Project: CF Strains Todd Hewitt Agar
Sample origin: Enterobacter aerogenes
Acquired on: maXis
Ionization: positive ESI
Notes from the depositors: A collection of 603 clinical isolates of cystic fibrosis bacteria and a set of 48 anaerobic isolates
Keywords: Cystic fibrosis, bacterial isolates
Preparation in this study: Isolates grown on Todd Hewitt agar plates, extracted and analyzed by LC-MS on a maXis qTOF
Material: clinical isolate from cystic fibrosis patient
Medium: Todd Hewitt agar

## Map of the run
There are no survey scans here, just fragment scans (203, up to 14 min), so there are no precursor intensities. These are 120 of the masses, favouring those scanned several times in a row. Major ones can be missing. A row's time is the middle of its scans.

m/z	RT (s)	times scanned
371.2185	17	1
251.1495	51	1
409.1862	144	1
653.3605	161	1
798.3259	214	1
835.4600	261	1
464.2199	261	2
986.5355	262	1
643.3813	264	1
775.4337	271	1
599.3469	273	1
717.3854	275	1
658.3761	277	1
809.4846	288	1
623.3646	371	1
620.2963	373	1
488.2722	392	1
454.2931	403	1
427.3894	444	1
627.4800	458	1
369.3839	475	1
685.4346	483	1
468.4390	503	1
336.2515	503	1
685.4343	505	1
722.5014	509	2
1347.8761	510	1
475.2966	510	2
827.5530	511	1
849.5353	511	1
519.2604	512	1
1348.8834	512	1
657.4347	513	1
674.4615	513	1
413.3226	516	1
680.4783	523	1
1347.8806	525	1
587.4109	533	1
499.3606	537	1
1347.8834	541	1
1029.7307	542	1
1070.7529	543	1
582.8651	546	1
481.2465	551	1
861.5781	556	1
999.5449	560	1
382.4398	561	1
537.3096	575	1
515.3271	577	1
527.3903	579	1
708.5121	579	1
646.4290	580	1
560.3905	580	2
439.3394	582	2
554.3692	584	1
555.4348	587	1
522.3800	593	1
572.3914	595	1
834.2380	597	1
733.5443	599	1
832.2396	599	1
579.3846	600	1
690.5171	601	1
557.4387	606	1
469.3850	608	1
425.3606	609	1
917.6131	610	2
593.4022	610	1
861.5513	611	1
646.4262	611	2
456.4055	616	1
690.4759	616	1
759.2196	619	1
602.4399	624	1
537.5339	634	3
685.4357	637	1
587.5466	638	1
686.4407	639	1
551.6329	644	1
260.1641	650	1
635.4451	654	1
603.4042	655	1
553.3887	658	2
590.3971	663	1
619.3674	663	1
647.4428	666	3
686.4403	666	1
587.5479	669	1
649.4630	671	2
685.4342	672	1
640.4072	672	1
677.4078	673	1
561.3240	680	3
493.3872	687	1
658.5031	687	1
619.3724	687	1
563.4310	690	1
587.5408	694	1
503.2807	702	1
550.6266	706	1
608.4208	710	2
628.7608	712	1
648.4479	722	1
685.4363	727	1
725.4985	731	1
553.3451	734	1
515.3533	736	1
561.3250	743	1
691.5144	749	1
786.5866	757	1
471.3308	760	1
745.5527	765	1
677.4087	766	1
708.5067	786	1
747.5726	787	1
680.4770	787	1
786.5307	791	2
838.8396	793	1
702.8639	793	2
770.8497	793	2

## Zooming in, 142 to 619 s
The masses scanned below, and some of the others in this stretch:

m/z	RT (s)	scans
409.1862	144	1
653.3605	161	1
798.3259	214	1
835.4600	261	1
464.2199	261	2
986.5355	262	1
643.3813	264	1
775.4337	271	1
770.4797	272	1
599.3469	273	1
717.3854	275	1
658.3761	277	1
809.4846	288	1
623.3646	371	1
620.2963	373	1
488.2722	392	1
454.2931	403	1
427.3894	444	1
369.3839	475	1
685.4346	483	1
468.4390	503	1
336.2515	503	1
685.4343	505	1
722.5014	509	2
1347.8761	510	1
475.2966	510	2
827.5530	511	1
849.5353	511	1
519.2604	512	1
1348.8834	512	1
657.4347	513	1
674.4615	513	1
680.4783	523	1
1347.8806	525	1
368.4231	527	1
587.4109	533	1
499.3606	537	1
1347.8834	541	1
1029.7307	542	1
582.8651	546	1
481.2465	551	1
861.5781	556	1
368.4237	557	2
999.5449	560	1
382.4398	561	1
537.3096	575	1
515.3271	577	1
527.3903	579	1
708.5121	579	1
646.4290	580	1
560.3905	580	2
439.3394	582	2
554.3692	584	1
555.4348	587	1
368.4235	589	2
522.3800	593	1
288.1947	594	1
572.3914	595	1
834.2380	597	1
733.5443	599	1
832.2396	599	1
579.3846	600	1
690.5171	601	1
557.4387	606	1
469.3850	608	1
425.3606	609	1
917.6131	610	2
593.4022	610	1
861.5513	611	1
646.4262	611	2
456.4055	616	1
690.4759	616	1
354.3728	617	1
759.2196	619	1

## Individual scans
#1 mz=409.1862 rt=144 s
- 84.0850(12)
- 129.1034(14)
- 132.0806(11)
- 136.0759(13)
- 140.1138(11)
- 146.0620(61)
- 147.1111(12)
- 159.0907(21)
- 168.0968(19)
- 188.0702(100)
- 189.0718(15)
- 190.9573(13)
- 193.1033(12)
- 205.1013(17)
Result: Likely formula C22H24N4O4 ([M+H]+, ion C22H25N4O4+). Confidence 0.78.
Assigned peaks: 132.0806 = C9H10N+; 136.0759 = C8H10NO+; 147.1111 = C6H15N2O2+; 159.0907 = C10H11N2+; 168.0968 = C4H14N3O4+; 188.0702 = C11H10NO2+; 205.1013 = C16H13+

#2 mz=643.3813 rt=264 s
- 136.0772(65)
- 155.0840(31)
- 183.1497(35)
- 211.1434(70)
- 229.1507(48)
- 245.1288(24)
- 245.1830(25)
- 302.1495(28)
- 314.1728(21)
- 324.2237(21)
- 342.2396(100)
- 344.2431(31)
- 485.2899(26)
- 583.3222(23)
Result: Likely formula C33H50N6O7 ([M+H]+, ion C33H51N6O7+). Confidence 0.78. Class: Polypeptides. A better scan would help confirm this.
Assigned peaks: 155.0840 = C12H11+; 183.1497 = C10H19N2O+; 211.1434 = C11H19N2O2+; 245.1288 = C14H17N2O2+; 302.1495 = C16H20N3O3+; 314.1728 = C19H24NO3+; 324.2237 = C12H30N5O5+; 583.3222 = C30H43N6O6+ loss of C3H8O

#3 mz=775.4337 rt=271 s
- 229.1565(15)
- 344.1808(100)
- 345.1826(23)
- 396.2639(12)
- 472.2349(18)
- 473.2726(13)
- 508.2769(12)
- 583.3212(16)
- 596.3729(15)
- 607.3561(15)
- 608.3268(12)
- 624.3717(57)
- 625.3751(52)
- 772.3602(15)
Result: Best ion formula, uncertain: C40H60N6NaO8+. Another ion of the same compound would help confirm this. Confidence 0.63.

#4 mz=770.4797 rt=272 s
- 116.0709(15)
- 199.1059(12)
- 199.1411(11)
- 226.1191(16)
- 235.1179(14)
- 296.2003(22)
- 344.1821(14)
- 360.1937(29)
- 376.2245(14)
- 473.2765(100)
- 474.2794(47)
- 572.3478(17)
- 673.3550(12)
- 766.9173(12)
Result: Likely formula C40H63N7O8 ([M+H]+, ion C40H64N7O8+). Confidence 0.84. Class: Polypeptides. A better scan would help confirm this.
Assigned peaks: 116.0709 = C5H10NO2+; 296.2003 = C20H26NO+
Candidates for C40H63N7O8 [M+H]+, with the chance of each: CC(C)CC(NC(=O)C(Cc1ccccc1)NC(=O)C1CCCN1C(=O)C1CCCN1C(=O)C(NC(=O)C(NC(=O)C(N)C(C)C)C(C)C)C(C)C)C(=O)O (in silico) (0.13); none of these (0.87)

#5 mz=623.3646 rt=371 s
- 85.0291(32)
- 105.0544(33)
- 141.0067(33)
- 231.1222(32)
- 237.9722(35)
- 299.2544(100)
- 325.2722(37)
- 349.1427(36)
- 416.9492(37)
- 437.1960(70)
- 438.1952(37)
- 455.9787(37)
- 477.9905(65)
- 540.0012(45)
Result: Precursor loses C12H20O10 to 299.2544. Fragments with one fitting formula: 105.0544 C4H9O3+, 85.0291 C4H5O2+.

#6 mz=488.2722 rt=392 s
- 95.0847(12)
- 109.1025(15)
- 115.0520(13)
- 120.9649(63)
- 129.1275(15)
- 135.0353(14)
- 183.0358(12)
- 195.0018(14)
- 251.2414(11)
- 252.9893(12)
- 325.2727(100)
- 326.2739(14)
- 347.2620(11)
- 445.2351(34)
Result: Probably LPE 17:1, C22H44NO7P, as [M+Na]+. Confidence 0.74.
Assigned peaks: 95.0847 = C7H11+; 129.1275 = C8H17O+; 195.0018 = C3H9NaO6P+

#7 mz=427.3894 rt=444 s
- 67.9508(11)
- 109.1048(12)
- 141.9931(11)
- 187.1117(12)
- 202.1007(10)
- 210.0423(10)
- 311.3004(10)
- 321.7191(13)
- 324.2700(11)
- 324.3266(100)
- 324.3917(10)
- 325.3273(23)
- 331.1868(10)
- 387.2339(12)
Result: Best ion formula, uncertain: C25H51N2O3+. Confidence 0.54.
Assigned peaks: 187.1117 = C13H15O+; 324.3266 = C21H42NO+
Candidates for C25H50N2O3 [M+H]+, with the chance of each: carboxymethyl-dimethyl-[3-(octadecanoylamino)propyl]azanium, CCCCCCCCCCCCCCCCCC(=O)NCCC[N+](C)(C)CC(=O)[O-] (0.29); none of these (0.71)

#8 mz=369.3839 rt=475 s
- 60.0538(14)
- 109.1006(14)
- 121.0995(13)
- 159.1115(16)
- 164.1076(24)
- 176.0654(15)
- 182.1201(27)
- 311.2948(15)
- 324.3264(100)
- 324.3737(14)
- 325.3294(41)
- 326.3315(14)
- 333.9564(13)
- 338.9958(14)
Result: Likely formula C23H48N2O ([M+H]+, ion C23H49N2O+).

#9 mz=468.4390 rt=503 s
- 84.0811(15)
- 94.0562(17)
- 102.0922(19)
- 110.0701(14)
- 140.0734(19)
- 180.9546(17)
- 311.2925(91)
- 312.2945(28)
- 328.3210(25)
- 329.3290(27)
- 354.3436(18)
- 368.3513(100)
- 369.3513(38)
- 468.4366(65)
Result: Best ion formula, uncertain: C29H58NO3+. A better scan would help confirm this. Confidence 0.82.
Assigned peaks: 84.0811 = C5H10N+; 102.0922 = C5H12NO+; 311.2925 = C20H39O2+; 328.3210 = C20H42NO2+; 368.3513 = C23H46NO2+; 369.3513 = C27H45+; 468.4366 = C29H58NO3+ (precursor)

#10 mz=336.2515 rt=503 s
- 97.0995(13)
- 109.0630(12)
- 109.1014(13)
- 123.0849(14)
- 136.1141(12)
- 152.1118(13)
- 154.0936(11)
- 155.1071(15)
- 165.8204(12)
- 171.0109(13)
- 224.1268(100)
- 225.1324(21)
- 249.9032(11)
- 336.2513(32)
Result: Best ion formula, uncertain: C20H34NO3+. Confidence 0.81.
Assigned peaks: 97.0995 = C7H13+; 109.1014 = C8H13+; 155.1071 = C9H15O2+; 224.1268 = C12H18NO3+; 336.2513 = C20H34NO3+ (precursor)

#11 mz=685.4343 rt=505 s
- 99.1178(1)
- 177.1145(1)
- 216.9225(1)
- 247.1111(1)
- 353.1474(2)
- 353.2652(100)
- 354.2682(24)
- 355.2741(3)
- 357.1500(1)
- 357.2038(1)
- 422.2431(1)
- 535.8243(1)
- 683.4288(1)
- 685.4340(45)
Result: Composition C42H63NaO4P+; not identified further. Another ion of the same compound would help confirm this.

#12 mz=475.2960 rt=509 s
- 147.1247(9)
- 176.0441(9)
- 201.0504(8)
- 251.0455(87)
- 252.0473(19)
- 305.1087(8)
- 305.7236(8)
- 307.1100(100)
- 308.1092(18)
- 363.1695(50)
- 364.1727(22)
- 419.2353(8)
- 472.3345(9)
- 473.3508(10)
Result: Best ion formula, uncertain: C28H44O4P+. Confidence 0.57. Class: Organic phosphoric acids and derivatives.
Assigned peaks: 251.0455 = C12H12O4P+; 307.1100 = C16H20O4P+; 363.1695 = C20H28O4P+; 419.2353 = C24H36O4P+ loss of C4H8
Candidates for C28H43O4P [M+H]+, with the chance of each: CC(C)(C)CC(C)(C)c1ccc(OP(=O)(O)Oc2ccc(C(C)(C)CC(C)(C)C)cc2)cc1 (0.15); bis(2,4-ditert-butylphenyl) hydrogen phosphate, CC(C)(C)c1ccc(OP(=O)(O)Oc2ccc(C(C)(C)C)cc2C(C)(C)C)c(C(C)(C)C)c1 (0.05); bis(4-tert-butylphenyl) 2-ethylhexyl phosphate, CCCCC(CC)COP(=O)(Oc1ccc(C(C)(C)C)cc1)Oc1ccc(C(C)(C)C)cc1 (0.03); none of these (0.77)

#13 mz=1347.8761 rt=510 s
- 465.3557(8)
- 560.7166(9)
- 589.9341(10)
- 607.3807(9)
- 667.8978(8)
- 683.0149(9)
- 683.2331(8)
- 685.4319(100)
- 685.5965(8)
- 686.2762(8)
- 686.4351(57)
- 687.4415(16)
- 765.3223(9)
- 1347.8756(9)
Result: Best ion formula, uncertain: C84H126NaO8P2+. Another ion of the same compound would help confirm this. Much of the strong signal is not assigned to this ion.

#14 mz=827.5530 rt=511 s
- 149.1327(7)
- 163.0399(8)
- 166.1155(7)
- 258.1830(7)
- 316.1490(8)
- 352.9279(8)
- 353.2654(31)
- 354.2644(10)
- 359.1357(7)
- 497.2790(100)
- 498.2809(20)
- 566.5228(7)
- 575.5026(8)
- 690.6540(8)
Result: Tentatively the lipid PS 38:5 (C44H76NO10P, [M+NH4]+). Confidence 0.57.
Assigned peaks: 149.1327 = C11H17+; 258.1830 = C17H24NO+; 316.1490 = C11H27NO7P+; 354.2644 = C20H36NO4+; 497.2790 = C25H42N2O6P+

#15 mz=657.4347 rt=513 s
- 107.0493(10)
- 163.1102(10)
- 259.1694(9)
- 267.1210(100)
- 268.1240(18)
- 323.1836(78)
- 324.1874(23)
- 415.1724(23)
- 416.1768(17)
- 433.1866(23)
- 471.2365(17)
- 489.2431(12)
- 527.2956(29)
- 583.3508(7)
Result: Tentatively CC(C)(C)c1cc(CCC(=O)OCC(CO)(CO)COC(=O)CCc2cc(C(C)(C)C)c(O)c(C(C)(C)C)c2)cc(C(C)(C)C)c1O (C39H60O8, [M+H]+). Confidence 0.61. Class: Benzene and substituted derivatives.
Assigned peaks: 107.0493 = C7H7O+; 163.1102 = C11H15O+; 259.1694 = C17H23O2+; 267.1210 = C14H19O5+; 323.1836 = C18H27O5+; 415.1724 = C23H27O7+; 433.1866 = C23H29O8+; 471.2365 = C27H35O7+; 489.2431 = C27H37O8+; 527.2956 = C31H43O7+
Candidates for C39H60O8 [M+H]+, with the chance of each: CC(C)(C)c1cc(CCC(=O)OCC(CO)(CO)COC(=O)CCc2cc(C(C)(C)C)c(O)c(C(C)(C)C)c2)cc(C(C)(C)C)c1O (0.61); CC(C)(C)c1cc(CCC(=O)OCC(C)(COC(=O)CCc2cc(C(C)(C)C)c(O)c(C(C)(C)C)c2)C(O)O)cc(C(C)(C)C)c1O (0.07); none of these (0.32)

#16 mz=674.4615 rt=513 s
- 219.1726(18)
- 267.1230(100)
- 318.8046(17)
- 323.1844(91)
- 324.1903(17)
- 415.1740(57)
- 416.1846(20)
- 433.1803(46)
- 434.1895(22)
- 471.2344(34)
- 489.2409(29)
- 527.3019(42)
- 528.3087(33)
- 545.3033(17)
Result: Elutes with scan 15, and the two masses fit one molecule, C39H60O8, as [M+H]+ there and [M+NH4]+ here. [M+NH4]+ of C39H60O8, probably CC(C)(C)c1cc(CCC(=O)OCC(CO)(CO)COC(=O)CCc2cc(C(C)(C)C)c(O)c(C(C)(C)C)c2)cc(C(C)(C)C)c1O.

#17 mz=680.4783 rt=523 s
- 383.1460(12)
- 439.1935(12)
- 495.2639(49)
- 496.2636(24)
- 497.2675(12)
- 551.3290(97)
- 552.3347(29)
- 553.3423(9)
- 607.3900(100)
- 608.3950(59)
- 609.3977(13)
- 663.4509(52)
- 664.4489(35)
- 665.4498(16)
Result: Best ion formula, uncertain: C42H67NO4P+. Confidence 0.86. Class: Organic phosphoric acids and derivatives.
Assigned peaks: 495.2639 = C30H40O4P+; 496.2636 = C29H39NO4P+; 551.3290 = C34H48O4P+; 553.3423 = C34H50O4P+; 607.3900 = C38H56O4P+ loss of C4H11N; 663.4509 = C42H64O4P+ loss of NH3; 664.4489 = C41H63NO4P+ loss of CH4

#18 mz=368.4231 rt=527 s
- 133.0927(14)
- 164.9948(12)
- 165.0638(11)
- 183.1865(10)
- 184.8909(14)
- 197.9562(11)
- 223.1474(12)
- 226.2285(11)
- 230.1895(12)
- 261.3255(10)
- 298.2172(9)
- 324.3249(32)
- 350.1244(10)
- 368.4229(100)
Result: Best ion formula, uncertain: C25H54N+. A better scan would help confirm this. Much of the strong signal is not assigned to this ion.

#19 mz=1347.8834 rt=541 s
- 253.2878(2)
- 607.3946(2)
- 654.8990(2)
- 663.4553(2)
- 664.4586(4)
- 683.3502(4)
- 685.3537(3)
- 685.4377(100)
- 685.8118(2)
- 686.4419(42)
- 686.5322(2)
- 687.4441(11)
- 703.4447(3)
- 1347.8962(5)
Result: Best ion formula, uncertain: C84H126NaO8P2+. Another ion of the same compound would help confirm this. Much of the strong signal is not assigned to this ion.

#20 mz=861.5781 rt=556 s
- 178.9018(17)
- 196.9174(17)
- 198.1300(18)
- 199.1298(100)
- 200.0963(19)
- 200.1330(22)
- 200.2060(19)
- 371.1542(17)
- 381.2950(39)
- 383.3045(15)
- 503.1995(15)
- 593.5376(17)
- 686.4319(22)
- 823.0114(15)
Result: Best ion formula, uncertain: C48H82N2O9P+.

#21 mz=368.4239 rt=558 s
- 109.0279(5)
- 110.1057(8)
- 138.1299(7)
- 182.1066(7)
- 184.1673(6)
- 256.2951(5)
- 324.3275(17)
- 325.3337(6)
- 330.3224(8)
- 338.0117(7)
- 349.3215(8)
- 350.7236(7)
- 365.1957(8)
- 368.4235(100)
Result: Best ion formula, uncertain: C25H54N+. A better scan would help confirm this.

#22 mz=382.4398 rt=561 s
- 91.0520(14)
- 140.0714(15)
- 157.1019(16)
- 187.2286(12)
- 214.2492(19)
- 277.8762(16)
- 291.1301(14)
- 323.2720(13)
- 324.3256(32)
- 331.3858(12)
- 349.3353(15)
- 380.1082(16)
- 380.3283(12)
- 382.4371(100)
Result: Best ion formula, uncertain: C26H56N+. A better scan would help confirm this. Much of the strong signal is not assigned to this ion.

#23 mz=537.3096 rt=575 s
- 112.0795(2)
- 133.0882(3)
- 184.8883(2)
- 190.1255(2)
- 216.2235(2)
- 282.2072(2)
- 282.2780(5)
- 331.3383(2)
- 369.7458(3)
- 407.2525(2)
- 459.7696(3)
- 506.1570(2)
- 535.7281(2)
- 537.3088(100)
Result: Best ion formula, uncertain: C31H47NaO4P+. Another ion of the same compound would help confirm this.

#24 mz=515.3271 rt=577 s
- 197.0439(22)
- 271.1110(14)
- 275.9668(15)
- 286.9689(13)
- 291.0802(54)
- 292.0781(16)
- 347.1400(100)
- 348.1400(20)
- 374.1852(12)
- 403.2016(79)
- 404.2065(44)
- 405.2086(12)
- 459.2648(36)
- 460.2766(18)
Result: Likely formula C31H47O4P ([M+H]+, ion C31H48O4P+). A better scan would help confirm this. Confidence 0.83.
Assigned peaks: 271.1110 = C20H15O+; 347.1400 = C19H24O4P+; 403.2016 = C23H32O4P+; 459.2648 = C27H40O4P+ loss of C4H8
Candidates for C31H47O4P [M+H]+, with the chance of each: CC(=O)CP(=O)(Oc1ccc(C(C)(C)C)cc1C(C)(C)C)Oc1ccc(C(C)(C)C)cc1C(C)(C)C (in silico) (0.05); CC(C)(C)c1cc2c(c(C(C)(C)C)c1)OP(=O)(O)Oc1c(cc(C(C)(C)C)cc1C(C)(C)C)CCC2 (0.05); none of these (0.90)

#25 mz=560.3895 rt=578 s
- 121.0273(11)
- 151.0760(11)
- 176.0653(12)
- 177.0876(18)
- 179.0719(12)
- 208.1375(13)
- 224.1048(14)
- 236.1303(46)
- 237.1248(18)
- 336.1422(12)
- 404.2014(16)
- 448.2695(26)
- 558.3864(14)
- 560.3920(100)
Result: Best ion formula, uncertain: C31H55NNaO6+. A better scan would help confirm this.

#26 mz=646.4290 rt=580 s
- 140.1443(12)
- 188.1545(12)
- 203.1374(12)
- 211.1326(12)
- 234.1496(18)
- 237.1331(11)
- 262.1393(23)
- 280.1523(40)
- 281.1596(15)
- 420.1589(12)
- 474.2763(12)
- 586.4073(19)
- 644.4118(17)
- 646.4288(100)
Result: Precursor loses C2H4O2 to 586.4073. Fragments with one fitting formula: 140.1443 C9H18N+.

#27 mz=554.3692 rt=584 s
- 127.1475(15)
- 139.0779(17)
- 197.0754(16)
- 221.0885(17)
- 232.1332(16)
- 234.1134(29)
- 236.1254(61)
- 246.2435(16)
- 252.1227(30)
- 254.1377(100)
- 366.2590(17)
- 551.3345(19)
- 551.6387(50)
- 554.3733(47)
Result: Fragments with one fitting formula: 127.1475 C9H19+.

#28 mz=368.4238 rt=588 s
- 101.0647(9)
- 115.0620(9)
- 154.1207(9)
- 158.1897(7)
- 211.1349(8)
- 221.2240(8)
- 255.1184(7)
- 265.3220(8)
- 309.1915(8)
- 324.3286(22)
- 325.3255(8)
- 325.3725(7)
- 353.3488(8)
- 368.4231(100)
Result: Best ion formula, uncertain: C25H54N+. A better scan would help confirm this.

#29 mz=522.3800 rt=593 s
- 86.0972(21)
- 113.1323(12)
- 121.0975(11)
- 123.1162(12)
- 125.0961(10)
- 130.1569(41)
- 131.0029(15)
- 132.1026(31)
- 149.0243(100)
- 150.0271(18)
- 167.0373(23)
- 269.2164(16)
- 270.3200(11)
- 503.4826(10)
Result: Best ion formula, uncertain: C30H52NO6+. Confidence 0.79.
Assigned peaks: 86.0972 = C5H12N+; 113.1323 = C8H17+; 123.1162 = C9H15+; 125.0961 = C8H13O+; 132.1026 = C6H14NO2+

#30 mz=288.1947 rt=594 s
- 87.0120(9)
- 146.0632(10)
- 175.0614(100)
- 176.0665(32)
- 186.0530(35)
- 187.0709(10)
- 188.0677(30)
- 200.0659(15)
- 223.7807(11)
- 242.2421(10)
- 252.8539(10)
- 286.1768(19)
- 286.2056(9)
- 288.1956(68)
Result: Composition C18H26NO2+; not identified further. A better scan would help confirm this.

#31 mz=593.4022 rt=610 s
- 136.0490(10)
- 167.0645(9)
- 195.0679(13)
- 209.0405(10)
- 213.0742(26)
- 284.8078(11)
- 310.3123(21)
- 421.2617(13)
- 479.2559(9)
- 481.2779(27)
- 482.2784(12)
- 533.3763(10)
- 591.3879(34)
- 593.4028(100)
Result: Best ion formula, uncertain: C32H58NaO8+. A better scan would help confirm this.

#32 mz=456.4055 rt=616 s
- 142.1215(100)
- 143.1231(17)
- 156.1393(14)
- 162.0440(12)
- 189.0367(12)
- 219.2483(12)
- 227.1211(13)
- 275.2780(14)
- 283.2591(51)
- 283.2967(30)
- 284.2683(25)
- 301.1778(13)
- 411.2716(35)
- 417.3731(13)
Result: Best ion formula, uncertain: C27H54NO4+.

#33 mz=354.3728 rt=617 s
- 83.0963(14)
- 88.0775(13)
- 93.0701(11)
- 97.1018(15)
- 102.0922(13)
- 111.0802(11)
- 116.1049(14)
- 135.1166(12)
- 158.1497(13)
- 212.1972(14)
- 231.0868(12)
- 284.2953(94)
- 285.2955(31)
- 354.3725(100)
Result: Likely formula C23H47NO ([M+H]+, ion C23H48NO+).

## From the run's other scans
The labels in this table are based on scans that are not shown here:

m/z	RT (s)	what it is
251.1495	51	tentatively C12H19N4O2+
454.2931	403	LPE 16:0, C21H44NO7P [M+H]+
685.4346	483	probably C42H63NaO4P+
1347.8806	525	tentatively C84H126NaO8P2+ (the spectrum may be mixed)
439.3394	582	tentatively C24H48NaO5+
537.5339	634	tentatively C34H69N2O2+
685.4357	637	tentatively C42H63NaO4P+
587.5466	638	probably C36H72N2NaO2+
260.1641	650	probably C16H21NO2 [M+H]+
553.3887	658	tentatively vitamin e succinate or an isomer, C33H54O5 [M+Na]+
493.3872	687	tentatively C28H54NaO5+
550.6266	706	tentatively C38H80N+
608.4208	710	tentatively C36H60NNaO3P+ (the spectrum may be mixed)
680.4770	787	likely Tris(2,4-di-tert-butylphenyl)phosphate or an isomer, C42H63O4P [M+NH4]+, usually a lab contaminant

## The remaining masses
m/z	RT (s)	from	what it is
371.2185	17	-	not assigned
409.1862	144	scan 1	probably C22H24N4O4 [M+H]+
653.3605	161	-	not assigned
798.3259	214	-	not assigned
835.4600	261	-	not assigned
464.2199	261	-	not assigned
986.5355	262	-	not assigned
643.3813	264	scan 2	probably C33H50N6O7 [M+H]+
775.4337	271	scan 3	tentatively C40H60N6NaO8+
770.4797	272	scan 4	probably C40H63N7O8 [M+H]+
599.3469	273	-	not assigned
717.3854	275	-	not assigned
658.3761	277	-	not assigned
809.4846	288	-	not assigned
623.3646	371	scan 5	not assigned
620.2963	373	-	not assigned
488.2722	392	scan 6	likely LPE 17:1, C22H44NO7P [M+Na]+, often an added standard
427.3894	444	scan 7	tentatively C25H51N2O3+
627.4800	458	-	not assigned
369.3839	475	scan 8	probably C23H48N2O [M+H]+
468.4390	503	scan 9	tentatively C29H58NO3+
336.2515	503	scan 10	tentatively C20H34NO3+
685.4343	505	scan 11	probably C42H63NaO4P+
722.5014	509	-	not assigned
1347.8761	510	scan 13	tentatively C84H126NaO8P2+ (the spectrum may be mixed)
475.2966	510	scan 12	tentatively C28H44O4P+
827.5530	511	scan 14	tentatively PS 38:5, C44H76NO10P [M+NH4]+
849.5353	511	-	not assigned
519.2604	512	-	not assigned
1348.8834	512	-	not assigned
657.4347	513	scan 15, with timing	probably [M+H]+ of the molecule that gives 674.4615 (C39H60O8), usually a lab contaminant
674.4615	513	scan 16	likely CC(C)(C)c1cc(CCC(=O)OCC(CO)(CO)COC(=O)CCc2cc(C(C)(C)C)c(O)c(C(C)(C)C)c2)cc(C(C)(C)C)c1O, C39H60O8 [M+NH4]+, usually a lab contaminant
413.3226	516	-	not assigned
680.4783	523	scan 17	tentatively C42H67NO4P+
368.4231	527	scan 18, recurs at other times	tentatively C25H54N+ (the spectrum may be mixed) (perhaps background, or a peak's tail)
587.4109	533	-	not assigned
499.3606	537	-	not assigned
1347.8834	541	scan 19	tentatively C84H126NaO8P2+ (the spectrum may be mixed)
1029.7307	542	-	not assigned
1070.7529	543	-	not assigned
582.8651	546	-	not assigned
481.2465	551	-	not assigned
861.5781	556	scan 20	tentatively C48H82N2O9P+
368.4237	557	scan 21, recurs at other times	tentatively C25H54N+ (perhaps background, or a peak's tail)
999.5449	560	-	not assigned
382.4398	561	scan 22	tentatively C26H56N+ (the spectrum may be mixed)
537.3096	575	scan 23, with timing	probably [M+Na]+ of the molecule that gives 515.3271 (C31H47O4P)
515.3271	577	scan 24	probably C31H47O4P [M+H]+
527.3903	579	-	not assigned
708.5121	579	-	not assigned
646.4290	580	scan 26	not assigned
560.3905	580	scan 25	tentatively C31H55NNaO6+
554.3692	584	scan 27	not assigned
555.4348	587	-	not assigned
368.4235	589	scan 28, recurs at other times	tentatively C25H54N+ (perhaps background, or a peak's tail)
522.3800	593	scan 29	tentatively C30H52NO6+
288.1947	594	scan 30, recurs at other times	probably C18H26NO2+ (perhaps background, or a peak's tail)
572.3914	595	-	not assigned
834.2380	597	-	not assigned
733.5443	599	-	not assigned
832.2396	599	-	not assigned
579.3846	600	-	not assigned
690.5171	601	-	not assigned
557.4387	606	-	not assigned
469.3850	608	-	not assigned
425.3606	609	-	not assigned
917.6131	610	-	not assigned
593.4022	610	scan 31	tentatively C32H58NaO8+
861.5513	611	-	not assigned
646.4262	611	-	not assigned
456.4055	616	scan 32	tentatively C27H54NO4+
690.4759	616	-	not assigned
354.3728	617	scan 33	probably C23H47NO [M+H]+
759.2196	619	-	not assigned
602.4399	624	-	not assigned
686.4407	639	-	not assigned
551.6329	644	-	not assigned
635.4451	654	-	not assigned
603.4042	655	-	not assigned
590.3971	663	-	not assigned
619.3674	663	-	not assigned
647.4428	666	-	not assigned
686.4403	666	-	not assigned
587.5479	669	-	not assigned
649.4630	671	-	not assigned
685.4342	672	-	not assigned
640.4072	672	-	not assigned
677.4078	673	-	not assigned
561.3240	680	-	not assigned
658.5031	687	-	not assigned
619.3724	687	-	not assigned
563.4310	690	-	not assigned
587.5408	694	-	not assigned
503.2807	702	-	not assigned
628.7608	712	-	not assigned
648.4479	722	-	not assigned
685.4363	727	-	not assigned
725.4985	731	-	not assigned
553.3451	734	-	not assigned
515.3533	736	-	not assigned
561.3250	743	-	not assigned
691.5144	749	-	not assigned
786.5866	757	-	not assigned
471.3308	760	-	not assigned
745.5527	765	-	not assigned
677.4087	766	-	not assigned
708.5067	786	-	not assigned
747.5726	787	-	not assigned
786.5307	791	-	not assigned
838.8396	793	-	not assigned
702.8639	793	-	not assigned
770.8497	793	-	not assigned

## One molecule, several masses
- At 513 s, 2 masses probably come from one molecule, likely CC(C)(C)c1cc(CCC(=O)OCC(CO)(CO)COC(=O)CCc2cc(C(C)(C)C)c(O)c(C(C)(C)C)c2)cc(C(C)(C)C)c1O (C39H60O8), usually a lab contaminant: 674.4615 [M+NH4]+ and 657.4347 [M+H]+.
- At 577 s, 2 masses probably come from one molecule, C31H47O4P: 515.3271 [M+H]+ and 537.3096 [M+Na]+.